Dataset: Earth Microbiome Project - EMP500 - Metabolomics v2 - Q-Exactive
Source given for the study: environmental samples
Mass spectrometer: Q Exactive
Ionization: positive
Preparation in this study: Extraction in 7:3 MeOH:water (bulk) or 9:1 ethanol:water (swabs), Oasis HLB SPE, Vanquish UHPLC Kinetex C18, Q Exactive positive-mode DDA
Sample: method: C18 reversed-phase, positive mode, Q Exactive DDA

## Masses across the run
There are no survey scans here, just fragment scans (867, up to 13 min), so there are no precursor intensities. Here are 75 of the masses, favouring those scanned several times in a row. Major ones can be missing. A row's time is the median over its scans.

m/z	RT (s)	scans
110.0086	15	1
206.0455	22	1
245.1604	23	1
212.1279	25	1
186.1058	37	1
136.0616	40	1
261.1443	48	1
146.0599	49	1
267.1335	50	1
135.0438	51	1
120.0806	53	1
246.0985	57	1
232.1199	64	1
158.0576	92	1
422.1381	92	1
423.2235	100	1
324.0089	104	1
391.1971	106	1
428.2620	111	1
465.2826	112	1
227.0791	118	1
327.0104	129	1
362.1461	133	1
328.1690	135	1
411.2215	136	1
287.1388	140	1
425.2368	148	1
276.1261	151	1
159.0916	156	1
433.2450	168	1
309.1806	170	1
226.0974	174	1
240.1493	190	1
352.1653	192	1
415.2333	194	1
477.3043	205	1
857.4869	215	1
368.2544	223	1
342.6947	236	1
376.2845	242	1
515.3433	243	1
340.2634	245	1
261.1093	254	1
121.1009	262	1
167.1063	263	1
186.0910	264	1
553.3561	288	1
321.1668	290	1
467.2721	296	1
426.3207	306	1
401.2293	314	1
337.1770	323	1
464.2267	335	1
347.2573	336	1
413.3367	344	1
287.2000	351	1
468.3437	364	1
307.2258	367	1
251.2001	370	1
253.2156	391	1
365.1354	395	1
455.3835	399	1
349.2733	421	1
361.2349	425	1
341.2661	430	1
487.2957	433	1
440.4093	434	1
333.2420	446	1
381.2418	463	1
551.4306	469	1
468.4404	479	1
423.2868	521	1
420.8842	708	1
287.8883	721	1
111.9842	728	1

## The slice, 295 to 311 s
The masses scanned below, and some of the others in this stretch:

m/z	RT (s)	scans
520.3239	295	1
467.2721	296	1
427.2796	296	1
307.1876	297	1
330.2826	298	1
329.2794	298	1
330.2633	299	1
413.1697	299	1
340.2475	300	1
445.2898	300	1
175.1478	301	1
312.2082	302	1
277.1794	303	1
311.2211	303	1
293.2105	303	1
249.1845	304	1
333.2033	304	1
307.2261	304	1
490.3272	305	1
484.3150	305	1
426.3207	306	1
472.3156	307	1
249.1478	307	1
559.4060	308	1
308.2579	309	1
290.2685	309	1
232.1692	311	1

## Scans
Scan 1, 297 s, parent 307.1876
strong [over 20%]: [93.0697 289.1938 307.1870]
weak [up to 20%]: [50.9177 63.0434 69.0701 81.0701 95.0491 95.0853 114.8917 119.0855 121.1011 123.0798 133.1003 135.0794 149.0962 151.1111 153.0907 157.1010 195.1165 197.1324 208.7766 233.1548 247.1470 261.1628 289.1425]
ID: Small ions: 151.1111 C10H15O+, 95.0853 C7H11+, 93.0697 C7H9+, 81.0701 C6H9+, 69.0701 C5H9+.

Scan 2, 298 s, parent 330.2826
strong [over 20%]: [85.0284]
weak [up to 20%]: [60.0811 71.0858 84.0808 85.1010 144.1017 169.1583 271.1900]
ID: Small ions: 169.1583 C11H21O+, 85.0284 C4H5O2+, 60.0811 C3H10N+. Commonly read as 85.0284 (the acylcarnitine marker), though other structures fit.

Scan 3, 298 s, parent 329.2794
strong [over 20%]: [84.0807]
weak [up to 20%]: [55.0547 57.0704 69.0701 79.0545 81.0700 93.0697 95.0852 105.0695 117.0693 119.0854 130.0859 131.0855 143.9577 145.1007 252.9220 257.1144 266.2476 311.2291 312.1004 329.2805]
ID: Assigned product ions: 130.0859 C6H12NO2+, 84.0807 C5H10N+. [M+H]+ of C18H36N2O3; a weak lead is Lauroyl Lysine, CCCCCCCCCCCC(=O)NCCCCC(N)C(=O)O or something close to it. Estimated probability 0.60.

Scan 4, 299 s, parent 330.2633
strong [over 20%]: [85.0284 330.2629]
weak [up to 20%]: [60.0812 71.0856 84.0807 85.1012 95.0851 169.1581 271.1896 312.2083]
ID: Peaks explained: 271.1896 C15H27O4+, 169.1581 C11H21O+, 85.0284 C4H5O2+, 60.0812 C3H10N+. Level 3: CAR 11:0 | C18H35NO4 | [M+H]+.

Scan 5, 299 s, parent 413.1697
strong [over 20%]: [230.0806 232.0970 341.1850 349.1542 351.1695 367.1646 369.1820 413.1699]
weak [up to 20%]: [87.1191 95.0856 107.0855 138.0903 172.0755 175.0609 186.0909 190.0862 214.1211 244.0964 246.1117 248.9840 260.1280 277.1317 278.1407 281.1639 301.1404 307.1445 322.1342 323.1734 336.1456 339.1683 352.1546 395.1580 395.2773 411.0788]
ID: The ion is C22H25N2O6+. Estimated probability 0.99.

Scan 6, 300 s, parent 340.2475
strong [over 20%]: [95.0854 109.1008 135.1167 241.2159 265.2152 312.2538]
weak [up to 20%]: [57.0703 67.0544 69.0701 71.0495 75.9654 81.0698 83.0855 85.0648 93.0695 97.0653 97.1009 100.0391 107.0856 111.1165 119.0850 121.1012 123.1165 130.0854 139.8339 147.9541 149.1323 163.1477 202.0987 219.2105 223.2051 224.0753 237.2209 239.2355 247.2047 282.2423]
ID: The ion is C19H34NO4+. Estimated probability 0.99.

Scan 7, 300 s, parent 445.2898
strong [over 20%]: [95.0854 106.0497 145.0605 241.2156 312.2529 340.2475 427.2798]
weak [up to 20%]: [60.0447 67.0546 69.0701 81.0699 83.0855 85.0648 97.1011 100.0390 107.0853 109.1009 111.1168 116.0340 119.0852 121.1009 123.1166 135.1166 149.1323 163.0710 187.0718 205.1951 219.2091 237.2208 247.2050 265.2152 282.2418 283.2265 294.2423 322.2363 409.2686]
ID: Likely formula C22H40N2O7 ([M+H]+, ion C22H41N2O7+). Estimated probability 0.98.

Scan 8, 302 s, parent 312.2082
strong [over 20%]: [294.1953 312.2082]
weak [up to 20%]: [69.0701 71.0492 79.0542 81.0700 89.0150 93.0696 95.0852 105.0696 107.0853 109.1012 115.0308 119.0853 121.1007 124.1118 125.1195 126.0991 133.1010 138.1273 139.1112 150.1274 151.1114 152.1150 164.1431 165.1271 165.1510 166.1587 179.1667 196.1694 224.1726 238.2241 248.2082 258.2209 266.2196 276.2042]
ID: Small ions: 164.1431 C11H18N+, 151.1114 C10H15O+, 150.1274 C10H16N+, 133.1010 C10H13+, 105.0696 C8H9+.

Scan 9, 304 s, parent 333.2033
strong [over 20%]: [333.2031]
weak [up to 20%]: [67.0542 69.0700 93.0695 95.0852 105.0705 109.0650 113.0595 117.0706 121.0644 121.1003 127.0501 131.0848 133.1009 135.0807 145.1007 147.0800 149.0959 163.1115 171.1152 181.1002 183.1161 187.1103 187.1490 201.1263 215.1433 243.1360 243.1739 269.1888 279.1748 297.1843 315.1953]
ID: The ion is C18H30NaO4+. Another ion of the same compound would help confirm this. Estimated probability 0.96.

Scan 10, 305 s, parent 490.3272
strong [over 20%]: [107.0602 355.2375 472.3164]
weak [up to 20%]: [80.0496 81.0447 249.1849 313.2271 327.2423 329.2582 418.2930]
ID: Assigned product ions: 472.3164 C27H42N3O4+, 355.2375 C22H31N2O2+, 313.2271 C20H29N2O+, 107.0602 C6H7N2+. Tentative composition C27H44N3O5+. Estimated probability 0.86.

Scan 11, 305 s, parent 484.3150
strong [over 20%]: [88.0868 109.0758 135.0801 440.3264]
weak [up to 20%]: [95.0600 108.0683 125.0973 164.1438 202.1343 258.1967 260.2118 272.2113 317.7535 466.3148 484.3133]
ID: Small ions: 135.0801 C9H11O+, 109.0758 C6H9N2+, 88.0868 C3H10N3+.

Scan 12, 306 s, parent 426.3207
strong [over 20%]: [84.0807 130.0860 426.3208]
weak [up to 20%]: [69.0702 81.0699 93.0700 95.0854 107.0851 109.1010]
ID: Assigned product ions: 130.0860 C6H12NO2+, 95.0854 C7H11+, 84.0807 C5H10N+. Tentative composition C24H44NO5+. Estimated probability 0.78.

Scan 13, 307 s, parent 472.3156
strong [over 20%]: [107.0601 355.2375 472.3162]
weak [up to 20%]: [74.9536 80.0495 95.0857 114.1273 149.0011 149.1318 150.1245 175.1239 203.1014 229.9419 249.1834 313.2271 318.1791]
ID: Tentative composition C27H42N3O4+. Another ion of the same compound would help confirm this. Estimated probability 0.60.

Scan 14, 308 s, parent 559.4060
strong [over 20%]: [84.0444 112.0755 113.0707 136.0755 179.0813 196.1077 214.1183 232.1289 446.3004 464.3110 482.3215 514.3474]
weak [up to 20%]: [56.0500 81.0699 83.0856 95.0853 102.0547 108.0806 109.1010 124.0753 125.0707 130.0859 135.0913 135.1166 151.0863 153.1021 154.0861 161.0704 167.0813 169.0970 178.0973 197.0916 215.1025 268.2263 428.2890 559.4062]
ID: Precursor loses C2H7N to 514.3474. Peaks explained: 514.3474 C26H48N3O7+, 482.3215 C25H44N3O6+, 464.3110 C25H42N3O5+, 232.1289 C9H18N3O4+, 196.1077 C9H14N3O2+, 113.0707 C5H9N2O+. Tentative composition C28H55N4O7+. Estimated probability 0.79.

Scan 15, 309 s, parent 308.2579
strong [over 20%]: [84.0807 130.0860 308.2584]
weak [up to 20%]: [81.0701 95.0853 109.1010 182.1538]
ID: The ion is C19H34NO2+. Estimated probability 0.98. Likely class: Carboxylic acids and derivatives.

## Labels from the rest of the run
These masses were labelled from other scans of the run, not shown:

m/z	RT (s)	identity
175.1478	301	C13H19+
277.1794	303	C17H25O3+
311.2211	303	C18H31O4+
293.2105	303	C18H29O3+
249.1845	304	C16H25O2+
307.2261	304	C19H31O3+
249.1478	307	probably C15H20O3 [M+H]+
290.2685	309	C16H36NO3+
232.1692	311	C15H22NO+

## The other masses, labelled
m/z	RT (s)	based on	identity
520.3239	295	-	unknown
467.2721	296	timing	probably [M+Na]+ of the molecule that gives 445.2898 (C22H40N2O7)
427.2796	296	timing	probably [M+H-H2O]+ of the molecule that gives 445.2898 (C22H40N2O7)
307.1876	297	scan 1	unknown
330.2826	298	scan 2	unknown
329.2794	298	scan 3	tentatively Lauroyl Lysine or an isomer, C18H36N2O3 [M+H]+
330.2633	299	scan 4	CAR 11:0, C18H35NO4 [M+H]+
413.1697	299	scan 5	C22H25N2O6+
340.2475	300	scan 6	C19H34NO4+
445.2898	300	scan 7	probably C22H40N2O7 [M+H]+
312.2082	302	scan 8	unknown
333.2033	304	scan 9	probably C18H30NaO4+
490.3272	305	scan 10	tentatively C27H44N3O5+
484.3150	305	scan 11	unknown
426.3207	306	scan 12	tentatively C24H44NO5+
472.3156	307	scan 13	tentatively C27H42N3O4+
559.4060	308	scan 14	tentatively C28H55N4O7+
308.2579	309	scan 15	C19H34NO2+

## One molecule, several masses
- At 300 s, 3 masses probably come from one molecule, C22H40N2O7: 445.2898 [M+H]+, 467.2721 [M+Na]+ and 427.2796 [M+H-H2O]+.